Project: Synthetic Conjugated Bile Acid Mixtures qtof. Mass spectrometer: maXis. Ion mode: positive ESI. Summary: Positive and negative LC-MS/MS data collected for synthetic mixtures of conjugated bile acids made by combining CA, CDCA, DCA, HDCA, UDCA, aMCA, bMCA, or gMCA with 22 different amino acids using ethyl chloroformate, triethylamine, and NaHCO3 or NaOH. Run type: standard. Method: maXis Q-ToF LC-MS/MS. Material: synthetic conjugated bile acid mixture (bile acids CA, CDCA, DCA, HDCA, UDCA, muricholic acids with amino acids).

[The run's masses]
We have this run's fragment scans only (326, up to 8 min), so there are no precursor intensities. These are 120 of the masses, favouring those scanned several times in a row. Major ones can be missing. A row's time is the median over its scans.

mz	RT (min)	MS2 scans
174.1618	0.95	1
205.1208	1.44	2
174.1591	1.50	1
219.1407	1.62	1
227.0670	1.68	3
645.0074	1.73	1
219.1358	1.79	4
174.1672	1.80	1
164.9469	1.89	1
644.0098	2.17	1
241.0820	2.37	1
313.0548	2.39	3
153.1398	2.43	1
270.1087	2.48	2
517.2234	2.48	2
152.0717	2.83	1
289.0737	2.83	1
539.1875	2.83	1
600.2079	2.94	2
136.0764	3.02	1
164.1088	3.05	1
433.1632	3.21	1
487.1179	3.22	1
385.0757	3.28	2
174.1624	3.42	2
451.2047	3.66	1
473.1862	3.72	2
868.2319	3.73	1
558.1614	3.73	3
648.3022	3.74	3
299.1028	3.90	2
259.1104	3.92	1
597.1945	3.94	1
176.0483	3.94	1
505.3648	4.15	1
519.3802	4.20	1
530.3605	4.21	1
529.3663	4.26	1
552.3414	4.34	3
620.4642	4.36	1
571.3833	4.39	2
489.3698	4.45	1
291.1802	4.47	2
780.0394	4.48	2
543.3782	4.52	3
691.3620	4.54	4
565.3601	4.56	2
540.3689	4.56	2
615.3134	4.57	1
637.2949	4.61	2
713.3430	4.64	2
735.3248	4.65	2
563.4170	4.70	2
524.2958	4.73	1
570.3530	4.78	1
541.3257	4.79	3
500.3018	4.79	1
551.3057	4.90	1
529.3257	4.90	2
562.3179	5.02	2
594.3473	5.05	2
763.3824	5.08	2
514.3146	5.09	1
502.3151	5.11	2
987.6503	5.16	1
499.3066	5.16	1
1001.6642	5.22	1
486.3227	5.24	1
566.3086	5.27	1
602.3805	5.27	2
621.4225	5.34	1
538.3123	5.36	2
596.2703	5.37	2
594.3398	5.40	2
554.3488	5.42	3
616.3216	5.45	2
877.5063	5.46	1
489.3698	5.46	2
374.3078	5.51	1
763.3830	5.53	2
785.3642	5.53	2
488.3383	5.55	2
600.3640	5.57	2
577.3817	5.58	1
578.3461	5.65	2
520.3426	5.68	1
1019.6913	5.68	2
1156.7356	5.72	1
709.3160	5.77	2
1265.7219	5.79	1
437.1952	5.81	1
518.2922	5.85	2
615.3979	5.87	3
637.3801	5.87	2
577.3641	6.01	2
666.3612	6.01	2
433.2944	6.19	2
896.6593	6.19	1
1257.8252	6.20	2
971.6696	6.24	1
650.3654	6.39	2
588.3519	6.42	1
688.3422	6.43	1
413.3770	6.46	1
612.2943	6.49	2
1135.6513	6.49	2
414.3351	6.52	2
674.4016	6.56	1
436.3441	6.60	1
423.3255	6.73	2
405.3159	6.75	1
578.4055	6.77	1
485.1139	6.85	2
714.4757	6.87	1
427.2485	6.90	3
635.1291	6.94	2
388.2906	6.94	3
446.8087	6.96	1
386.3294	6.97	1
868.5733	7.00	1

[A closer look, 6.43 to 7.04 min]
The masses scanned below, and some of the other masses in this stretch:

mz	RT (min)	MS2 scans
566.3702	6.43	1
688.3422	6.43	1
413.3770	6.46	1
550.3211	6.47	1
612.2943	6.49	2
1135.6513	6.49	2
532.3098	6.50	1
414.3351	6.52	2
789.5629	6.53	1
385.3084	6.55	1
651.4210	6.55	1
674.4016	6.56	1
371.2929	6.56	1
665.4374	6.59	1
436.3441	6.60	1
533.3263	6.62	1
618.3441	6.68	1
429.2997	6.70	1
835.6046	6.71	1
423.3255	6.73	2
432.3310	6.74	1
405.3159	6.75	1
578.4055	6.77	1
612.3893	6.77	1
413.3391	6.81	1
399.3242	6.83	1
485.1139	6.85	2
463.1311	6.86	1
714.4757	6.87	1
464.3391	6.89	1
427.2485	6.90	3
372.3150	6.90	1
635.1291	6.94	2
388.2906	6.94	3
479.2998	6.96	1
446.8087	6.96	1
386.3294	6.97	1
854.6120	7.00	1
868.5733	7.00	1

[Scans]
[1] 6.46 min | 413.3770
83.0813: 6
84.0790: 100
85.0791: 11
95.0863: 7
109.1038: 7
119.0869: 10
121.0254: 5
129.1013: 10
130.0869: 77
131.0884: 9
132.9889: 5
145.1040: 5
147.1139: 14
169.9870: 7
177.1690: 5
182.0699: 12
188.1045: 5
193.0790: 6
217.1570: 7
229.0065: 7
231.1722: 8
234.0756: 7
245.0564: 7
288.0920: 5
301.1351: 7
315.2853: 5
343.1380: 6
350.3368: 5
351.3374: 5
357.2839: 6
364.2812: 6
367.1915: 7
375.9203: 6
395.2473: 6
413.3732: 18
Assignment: Ion formula probably C24H49N2O3+.

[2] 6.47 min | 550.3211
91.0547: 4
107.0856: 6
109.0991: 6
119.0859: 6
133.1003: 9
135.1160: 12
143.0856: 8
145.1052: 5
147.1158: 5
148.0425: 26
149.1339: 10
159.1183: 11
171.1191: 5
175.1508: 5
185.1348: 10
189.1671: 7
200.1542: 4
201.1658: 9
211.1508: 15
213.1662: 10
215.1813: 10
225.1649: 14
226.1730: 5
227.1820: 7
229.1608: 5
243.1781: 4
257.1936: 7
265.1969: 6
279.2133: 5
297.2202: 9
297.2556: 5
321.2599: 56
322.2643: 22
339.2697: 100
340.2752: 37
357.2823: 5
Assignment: Level 4: C30H48NO6S+.
Peak assignments: 91.0547: C7H7+ | 107.0856: C8H11+ | 119.0859: C9H11+ | 133.1003: C10H13+ | 135.1160: C10H15+ | 143.0856: C11H11+ | 145.1052: C8H17S+ | 148.0425: C5H10NO2S+ | 149.1339: C11H17+ | 159.1183: C12H15+ | 171.1191: C13H15+ | 185.1348: C14H17+ | 201.1658: C15H21+ | 215.1813: C16H23+ | 225.1649: C17H21+ | 297.2202: C21H29O+

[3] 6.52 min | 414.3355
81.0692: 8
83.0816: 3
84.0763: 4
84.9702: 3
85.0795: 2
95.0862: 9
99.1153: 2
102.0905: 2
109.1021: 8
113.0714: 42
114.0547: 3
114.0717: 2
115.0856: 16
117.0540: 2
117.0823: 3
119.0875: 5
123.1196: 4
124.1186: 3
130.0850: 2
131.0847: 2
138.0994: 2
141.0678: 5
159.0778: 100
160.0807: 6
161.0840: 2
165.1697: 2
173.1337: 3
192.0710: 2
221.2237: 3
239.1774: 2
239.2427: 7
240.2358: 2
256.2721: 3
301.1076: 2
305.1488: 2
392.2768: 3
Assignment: [M+H]+ of C22H43N3O4. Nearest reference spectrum Citrulline-C16:0, CCCCCCCCCCCCCCCC(=O)NC(CCCNC(N)=O)C(=O)O; the fit is partial, so an isomer is as likely. Chain, branch and double-bond positions are not determined.
Peak assignments: 81.0692: C6H9+ | 95.0862: C7H11+ | 109.1021: C8H13+ | 113.0714: C5H9N2O+ | 114.0547: C5H8NO2+ | 115.0856: C5H11N2O+ | 141.0678: C6H9N2O2+ | 159.0778: C6H11N2O3+ | 240.2358: C15H30NO+

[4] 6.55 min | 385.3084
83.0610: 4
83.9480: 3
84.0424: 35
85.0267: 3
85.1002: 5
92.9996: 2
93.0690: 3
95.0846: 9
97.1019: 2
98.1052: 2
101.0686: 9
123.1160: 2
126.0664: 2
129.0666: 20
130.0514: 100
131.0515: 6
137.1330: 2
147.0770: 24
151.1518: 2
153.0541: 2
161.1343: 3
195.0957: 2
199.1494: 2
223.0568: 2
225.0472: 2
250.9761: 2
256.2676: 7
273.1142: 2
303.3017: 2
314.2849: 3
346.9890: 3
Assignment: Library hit: Gln-C16:0; C21H40N2O4; [M+H]+; OC(=O)C(CCC(N)=O)NC(=O)CCCCCCCCCCCCCCC. Branching and double-bond position are not determined by this spectrum.
Peak assignments: 83.0610: C4H7N2+ | 85.1002: C6H13+ | 95.0846: C7H11+ | 123.1160: C9H15+ | 129.0666: C5H9N2O2+ | 130.0514: C5H8NO3+ | 131.0515: C9H7O+ | 147.0770: C5H11N2O3+ | 256.2676: C16H34NO+

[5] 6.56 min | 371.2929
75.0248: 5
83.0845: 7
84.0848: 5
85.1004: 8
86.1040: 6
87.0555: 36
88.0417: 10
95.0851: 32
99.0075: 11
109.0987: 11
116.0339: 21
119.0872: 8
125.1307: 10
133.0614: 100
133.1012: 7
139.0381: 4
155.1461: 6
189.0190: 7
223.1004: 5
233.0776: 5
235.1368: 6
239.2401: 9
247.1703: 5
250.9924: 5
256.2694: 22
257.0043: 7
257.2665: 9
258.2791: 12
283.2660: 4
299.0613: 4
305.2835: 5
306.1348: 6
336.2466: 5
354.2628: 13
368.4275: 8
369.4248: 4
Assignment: C20H38N2O4, [M+H]+: CCCCCCCCCCCCCCCC(=O)NC(CC(N)=O)C(=O)O or an isomer (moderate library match). Branching and double-bond position are not determined by this spectrum.
Peak assignments: 83.0845: C6H11+ | 85.1004: C6H13+ | 87.0555: C3H7N2O+ | 95.0851: C7H11+ | 99.0075: C4H3O3+ | 116.0339: C4H6NO3+ | 133.0614: C4H9N2O3+ | 239.2401: C16H31O+ | 354.2628: C20H36NO4+ (NH3 lost)

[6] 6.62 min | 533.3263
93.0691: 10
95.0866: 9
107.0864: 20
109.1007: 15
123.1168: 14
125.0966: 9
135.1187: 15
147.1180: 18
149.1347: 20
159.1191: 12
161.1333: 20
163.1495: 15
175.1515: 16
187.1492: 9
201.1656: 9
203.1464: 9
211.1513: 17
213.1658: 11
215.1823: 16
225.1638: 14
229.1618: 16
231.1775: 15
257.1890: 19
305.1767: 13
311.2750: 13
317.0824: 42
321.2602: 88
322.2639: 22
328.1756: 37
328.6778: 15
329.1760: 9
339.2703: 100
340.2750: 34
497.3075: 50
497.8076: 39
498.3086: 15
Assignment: Neutral losses: 2 H2O to 497.3075. By mass alone: 149.1347 C11H17+, 135.1187 C10H15+, 95.0866 C7H11+.

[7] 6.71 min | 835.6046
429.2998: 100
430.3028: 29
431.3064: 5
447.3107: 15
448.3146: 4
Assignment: Ion formula probably C50H84NaO8+. Likely class: Steroids and steroid derivatives.

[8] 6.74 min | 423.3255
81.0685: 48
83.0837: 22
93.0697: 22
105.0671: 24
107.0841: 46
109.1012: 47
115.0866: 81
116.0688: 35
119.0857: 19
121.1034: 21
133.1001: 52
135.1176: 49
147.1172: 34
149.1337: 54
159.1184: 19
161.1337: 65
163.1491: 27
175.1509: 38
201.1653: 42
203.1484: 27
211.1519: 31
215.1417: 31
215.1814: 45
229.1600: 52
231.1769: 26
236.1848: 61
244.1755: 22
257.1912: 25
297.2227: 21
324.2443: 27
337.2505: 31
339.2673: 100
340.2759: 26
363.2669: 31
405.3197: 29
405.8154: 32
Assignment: Neutral losses: H2O to 405.3197. By mass alone: 121.1034 C9H13+, 115.0866 C5H11N2O+. Candidate ion formulas, none certain: C24H43N2O4+, score 0.08.

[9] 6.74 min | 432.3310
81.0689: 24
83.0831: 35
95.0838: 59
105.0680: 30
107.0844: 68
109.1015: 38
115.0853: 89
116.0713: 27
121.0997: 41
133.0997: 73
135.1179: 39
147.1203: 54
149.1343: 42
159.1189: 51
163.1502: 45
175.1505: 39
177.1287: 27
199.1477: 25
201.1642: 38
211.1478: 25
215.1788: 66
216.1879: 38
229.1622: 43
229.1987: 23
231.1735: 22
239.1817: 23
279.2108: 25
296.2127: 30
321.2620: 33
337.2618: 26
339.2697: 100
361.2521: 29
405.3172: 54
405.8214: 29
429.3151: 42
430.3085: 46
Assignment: By mass alone: 163.1502 C12H19+, 149.1343 C11H17+, 116.0713 C5H10NO2+.

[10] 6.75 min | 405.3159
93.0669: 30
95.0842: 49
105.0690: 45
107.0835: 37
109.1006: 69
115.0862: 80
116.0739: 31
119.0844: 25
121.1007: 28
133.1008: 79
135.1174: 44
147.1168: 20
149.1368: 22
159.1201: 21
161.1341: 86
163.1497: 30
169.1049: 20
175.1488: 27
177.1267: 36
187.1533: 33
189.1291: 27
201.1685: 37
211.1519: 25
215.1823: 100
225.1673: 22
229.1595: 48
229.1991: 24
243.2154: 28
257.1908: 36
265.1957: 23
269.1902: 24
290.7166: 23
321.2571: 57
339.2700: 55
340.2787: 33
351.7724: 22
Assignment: By mass alone: 163.1497 C12H19+, 115.0862 C5H11N2O+.

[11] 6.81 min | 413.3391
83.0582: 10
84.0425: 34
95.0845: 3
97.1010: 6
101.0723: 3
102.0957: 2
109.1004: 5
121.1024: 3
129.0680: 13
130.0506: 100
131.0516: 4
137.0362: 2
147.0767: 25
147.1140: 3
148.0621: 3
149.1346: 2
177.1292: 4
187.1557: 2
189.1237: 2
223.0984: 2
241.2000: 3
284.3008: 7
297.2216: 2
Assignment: Tentatively N-Stearoyl glutamine, CCCCCCCCCCCCCCCCCC(=O)NC(CCC(N)=O)C(=O)O or a related isomer (C23H44N2O4, [M+H]+). Likely class: Carboxylic acids and derivatives.
Peak assignments: 97.1010: C7H13+ | 109.1004: C8H13+ | 129.0680: C5H9N2O2+ | 130.0506: C5H8NO3+ | 147.0767: C5H11N2O3+

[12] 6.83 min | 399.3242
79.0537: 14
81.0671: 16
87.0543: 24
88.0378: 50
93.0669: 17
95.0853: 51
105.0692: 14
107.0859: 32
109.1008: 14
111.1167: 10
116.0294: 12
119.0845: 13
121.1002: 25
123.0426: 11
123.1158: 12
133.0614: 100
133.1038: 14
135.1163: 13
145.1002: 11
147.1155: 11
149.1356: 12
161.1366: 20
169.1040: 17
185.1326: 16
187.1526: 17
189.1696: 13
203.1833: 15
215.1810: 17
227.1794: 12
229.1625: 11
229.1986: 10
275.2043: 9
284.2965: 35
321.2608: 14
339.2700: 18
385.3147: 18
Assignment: Likely 4-amino-2-(octadecanoylamino)-4-oxobutanoic acid, CCCCCCCCCCCCCCCCCC(=O)NC(CC(N)=O)C(=O)O or a close isomer (C22H42N2O4, [M+H]+). Likely class: Carboxylic acids and derivatives.
Peak assignments: 79.0537: C6H7+ | 87.0543: C3H7N2O+ | 93.0669: C2H9N2O2+ | 95.0853: C7H11+ | 105.0692: C8H9+ | 107.0859: C8H11+ | 109.1008: C8H13+ | 111.1167: C8H15+ | 119.0845: C9H11+ | 121.1002: C9H13+ | 123.0426: C2H7N2O4+ | 123.1158: C9H15+ | 133.0614: C4H9N2O3+ | 133.1038: C10H13+ | 135.1163: C10H15+ | 145.1002: C11H13+ | 147.1155: C6H15N2O2+ | 169.1040: C13H13+ | 185.1326: C14H17+ | 215.1810: C16H23+ | 227.1794: C12H23N2O2+ | 284.2965: C18H38NO+ | 339.2700: C19H35N2O3+ (C3H8O lost)

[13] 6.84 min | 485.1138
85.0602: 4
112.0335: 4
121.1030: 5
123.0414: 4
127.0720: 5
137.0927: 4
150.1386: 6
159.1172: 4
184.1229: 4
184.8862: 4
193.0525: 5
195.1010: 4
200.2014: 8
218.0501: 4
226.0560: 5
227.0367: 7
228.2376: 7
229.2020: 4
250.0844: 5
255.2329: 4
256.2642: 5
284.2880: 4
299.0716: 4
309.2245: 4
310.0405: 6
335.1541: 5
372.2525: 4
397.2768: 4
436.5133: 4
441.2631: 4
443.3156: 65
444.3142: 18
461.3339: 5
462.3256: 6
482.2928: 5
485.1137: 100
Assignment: Ion formula C23H21F3N2NaO3S+; adduct and structure open. Another ion of the same compound would help confirm this.

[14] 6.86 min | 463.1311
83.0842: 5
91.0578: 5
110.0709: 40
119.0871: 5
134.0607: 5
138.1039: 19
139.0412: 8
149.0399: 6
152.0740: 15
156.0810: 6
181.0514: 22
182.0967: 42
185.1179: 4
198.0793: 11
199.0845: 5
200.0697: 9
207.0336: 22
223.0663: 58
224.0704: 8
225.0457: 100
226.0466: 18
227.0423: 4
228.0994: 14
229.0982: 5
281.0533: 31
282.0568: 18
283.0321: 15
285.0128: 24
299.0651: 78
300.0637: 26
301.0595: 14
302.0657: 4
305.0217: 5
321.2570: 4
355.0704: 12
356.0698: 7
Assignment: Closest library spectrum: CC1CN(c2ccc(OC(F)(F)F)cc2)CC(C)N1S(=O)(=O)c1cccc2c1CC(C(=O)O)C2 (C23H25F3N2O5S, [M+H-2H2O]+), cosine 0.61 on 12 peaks; too weak to name it.

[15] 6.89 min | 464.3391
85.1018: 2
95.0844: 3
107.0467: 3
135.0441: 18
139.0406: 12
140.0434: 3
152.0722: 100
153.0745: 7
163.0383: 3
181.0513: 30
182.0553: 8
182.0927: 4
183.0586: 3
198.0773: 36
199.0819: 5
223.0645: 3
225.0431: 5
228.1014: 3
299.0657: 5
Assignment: Ion C27H46NO5+, likely [M+H]+ of C27H45NO5; structure open. Likely class: Carboxylic acids and derivatives.
Ranked candidates for C27H45NO5 [M+H]+: 3-(3,4-dihydroxyphenyl)-2-(octadecanoylamino)propanoic acid, CCCCCCCCCCCCCCCCCC(=O)NC(Cc1ccc(O)c(O)c1)C(=O)O (in silico), p=14% | other, p=86%
Peak assignments: 135.0441: C8H7O2+ | 139.0406: C7H7O3+ | 152.0722: C8H10NO2+ | 181.0513: C9H9O4+ | 198.0773: C9H12NO4+

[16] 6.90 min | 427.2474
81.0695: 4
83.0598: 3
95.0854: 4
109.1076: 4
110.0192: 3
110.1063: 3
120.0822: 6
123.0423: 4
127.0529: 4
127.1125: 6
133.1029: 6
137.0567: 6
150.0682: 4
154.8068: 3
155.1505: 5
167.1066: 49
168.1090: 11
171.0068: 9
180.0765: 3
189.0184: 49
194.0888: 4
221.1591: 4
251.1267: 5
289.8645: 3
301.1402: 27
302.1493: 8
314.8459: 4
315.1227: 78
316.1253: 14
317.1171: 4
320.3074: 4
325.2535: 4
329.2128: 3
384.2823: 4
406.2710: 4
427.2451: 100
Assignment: Ion C24H36NaO5+, likely [M+Na]+ of C24H36O5; structure open. Likely class: Benzene and substituted derivatives.
Ranked candidates for C24H36O5 [M+Na]+: CCCCC(CC)COC(=O)c1ccccc1C(=O)OCC(CC)CCC(C)=O (in silico), p=8% | 2-O-octanoyl 1-O-octyl benzene-1,2-dicarboxylate, CCCCCCCCOC(=O)c1ccccc1C(=O)OC(=O)CCCCCCC, p=5% | other, p=87%
Peak assignments: 123.0423: C5H8NaO2+ | 127.1125: C8H15O+ | 133.1029: C10H13+ | 137.0567: C6H10NaO2+ | 301.1402: C16H22NaO4+ | 315.1227: C16H20NaO5+ | 427.2451: C24H36NaO5+ (precursor)

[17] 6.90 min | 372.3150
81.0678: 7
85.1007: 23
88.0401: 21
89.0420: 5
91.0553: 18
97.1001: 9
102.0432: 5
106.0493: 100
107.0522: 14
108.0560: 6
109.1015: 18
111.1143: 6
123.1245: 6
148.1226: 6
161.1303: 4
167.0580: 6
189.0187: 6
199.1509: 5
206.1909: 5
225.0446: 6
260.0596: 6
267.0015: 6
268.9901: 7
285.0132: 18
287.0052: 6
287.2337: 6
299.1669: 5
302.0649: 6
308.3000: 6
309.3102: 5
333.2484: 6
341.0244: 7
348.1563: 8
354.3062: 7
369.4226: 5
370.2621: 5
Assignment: Ion formula probably C21H42NO4+. Likely class: Carboxylic acids and derivatives.
Peak assignments: 85.1007: C6H13+ | 88.0401: C3H6NO2+ | 91.0553: C7H7+ | 97.1001: C7H13+ | 106.0493: C3H8NO3+ | 109.1015: C8H13+ | 199.1509: C15H19+ | 308.3000: C20H38NO+ (CH2O2 + H2O lost) | 354.3062: C21H40NO3+ (H2O lost)

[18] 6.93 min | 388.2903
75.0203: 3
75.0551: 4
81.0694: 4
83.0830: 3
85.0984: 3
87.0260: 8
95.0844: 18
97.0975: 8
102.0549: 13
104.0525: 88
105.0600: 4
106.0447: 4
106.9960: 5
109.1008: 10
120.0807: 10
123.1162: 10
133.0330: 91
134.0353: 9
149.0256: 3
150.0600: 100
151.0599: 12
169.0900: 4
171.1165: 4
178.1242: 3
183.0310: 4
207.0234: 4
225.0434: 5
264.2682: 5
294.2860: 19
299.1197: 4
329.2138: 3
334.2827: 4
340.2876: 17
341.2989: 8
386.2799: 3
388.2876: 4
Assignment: C21H41NO3S, [M+H]+: Met-C16:0 or an isomer (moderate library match). O=C(CCCCCCCCCCCCCCC)NC(CCSC)C(=O)O Branching and double-bond position are not determined by this spectrum.
Peak assignments: 81.0694: C6H9+ | 87.0260: C4H7S+ | 95.0844: C7H11+ | 102.0549: C4H8NO2+ | 104.0525: C4H10NS+ | 109.1008: C8H13+ | 123.1162: C9H15+ | 133.0330: C5H9O2S+ | 150.0600: C5H12NO2S+ | 151.0599: C9H11S+ | 264.2682: C18H34N+ | 340.2876: C20H38NO3+ (CH4S lost) | 388.2876: C21H42NO3S+ (precursor)

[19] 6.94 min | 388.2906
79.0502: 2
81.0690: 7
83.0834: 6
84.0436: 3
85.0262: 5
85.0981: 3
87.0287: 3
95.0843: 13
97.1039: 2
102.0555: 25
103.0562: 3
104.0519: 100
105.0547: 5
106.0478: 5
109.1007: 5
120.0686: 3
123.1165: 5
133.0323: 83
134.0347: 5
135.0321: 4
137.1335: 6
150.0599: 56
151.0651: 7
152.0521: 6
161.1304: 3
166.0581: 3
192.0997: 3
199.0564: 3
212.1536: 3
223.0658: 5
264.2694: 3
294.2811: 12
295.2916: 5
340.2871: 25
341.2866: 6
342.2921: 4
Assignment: [M+H]+ of Met-C16:0 (C21H41NO3S); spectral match. CCCCCCCCCCCCCCCC(=O)NC(CCSC)C(=O)O Chain, branch and double-bond positions are not determined.
Peak assignments: 81.0690: C6H9+ | 84.0436: C4H6NO+ | 95.0843: C7H11+ | 102.0555: C4H8NO2+ | 109.1007: C8H13+ | 123.1165: C9H15+ | 133.0323: C5H9O2S+ | 137.1335: C10H17+ | 150.0599: C5H12NO2S+ | 264.2694: C18H34N+ | 294.2811: C19H36NO+ (C2H6O2S lost) | 340.2871: C20H38NO3+ (CH4S lost)

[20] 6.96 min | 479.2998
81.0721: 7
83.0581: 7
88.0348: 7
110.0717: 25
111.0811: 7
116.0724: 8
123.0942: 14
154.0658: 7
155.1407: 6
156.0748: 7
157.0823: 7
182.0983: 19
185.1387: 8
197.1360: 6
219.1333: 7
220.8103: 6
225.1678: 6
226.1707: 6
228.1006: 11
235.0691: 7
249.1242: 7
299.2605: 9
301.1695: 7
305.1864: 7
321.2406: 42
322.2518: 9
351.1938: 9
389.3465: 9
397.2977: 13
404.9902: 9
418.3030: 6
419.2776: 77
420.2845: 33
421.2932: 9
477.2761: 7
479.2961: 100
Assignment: Ion C25H44NaO7+, likely [M+Na]+ of C25H44O7; structure open. A better scan would help confirm this.
Peak assignments: 81.0721: C6H9+ | 111.0811: C7H11O+ | 299.2605: C18H35O3+ | 301.1695: C15H25O6+ | 419.2776: C23H40NaO5+ (C2H4O2 lost) | 479.2961: C25H44NaO7+ (precursor)

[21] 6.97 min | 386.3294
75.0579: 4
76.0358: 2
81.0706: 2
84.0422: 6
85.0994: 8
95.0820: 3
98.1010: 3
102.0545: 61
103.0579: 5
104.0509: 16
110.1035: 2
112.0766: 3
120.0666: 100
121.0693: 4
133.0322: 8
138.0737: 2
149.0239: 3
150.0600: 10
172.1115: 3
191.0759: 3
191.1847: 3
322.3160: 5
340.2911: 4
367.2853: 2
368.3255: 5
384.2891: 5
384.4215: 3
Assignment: Ion formula C22H44NO4+; adduct and structure open. Likely class: Carboxylic acids and derivatives. A better scan would help confirm this.
Peak assignments: 102.0545: C4H8NO2+ | 104.0509: C7H6N+ | 120.0666: C4H10NO3+ | 322.3160: C21H40NO+ (CH2O2 + H2O lost)

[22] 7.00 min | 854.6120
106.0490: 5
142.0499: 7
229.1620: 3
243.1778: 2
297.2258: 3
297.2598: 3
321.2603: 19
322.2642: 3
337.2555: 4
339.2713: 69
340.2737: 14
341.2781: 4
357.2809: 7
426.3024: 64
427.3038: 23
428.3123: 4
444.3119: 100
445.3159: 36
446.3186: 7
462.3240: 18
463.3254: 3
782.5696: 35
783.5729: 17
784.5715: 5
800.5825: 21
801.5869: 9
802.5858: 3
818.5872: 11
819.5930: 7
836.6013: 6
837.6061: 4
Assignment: Neutral losses: 2 H2O to 818.5872, 3 H2O to 800.5825. By mass alone: 106.0490 C3H8NO3+. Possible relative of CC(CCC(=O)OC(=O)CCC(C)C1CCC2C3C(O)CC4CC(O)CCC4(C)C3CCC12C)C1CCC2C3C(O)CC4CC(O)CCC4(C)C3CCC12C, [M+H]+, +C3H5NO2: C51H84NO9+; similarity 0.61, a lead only.

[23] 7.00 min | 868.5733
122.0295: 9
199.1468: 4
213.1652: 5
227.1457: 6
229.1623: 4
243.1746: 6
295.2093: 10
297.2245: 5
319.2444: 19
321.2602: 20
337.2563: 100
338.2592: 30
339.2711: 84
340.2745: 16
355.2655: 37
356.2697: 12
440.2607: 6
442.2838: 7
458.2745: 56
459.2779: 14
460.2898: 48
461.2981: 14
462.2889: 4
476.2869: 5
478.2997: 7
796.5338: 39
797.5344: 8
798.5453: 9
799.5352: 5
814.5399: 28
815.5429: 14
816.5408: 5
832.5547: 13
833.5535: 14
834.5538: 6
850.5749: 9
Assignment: Neutral losses: 2 H2O to 832.5547, 3 H2O to 814.5399.

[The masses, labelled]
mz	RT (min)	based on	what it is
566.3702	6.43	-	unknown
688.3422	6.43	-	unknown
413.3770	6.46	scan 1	tentatively C24H49N2O3+
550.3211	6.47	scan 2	C30H48NO6S+
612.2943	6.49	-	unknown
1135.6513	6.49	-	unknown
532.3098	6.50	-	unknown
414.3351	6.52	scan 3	tentatively Citrulline-C16:0 or an isomer, C22H43N3O4 [M+H]+
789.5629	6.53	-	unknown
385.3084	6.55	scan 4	putatively Gln-C16:0 or an isomer, C21H40N2O4 [M+H]+
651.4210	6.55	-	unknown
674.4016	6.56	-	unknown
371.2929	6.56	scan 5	tentatively CCCCCCCCCCCCCCCC(=O)NC(CC(N)=O)C(=O)O or an isomer, C20H38N2O4 [M+H]+
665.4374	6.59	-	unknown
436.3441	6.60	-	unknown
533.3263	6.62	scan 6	unknown
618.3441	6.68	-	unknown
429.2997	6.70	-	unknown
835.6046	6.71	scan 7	tentatively C50H84NaO8+
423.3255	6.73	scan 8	unknown
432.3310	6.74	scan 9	unknown
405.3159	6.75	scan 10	unknown
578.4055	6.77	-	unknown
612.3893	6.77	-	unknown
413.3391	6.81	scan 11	tentatively N-Stearoyl glutamine or an isomer, C23H44N2O4 [M+H]+
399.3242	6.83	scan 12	likely 4-amino-2-(octadecanoylamino)-4-oxobutanoic acid or an isomer, C22H42N2O4 [M+H]+
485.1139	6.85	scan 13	probably C23H21F3N2NaO3S+
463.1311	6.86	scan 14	unknown
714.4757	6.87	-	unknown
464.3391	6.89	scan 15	probably C27H45NO5 [M+H]+
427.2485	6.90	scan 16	probably C24H36O5 [M+Na]+
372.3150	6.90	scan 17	tentatively C21H42NO4+
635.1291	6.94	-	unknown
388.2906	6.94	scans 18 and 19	putatively Met-C16:0 or an isomer, C21H41NO3S [M+H]+
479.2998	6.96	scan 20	probably C25H44O7 [M+Na]+
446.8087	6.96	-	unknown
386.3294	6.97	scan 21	probably C22H44NO4+
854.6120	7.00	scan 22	unknown
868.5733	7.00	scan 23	unknown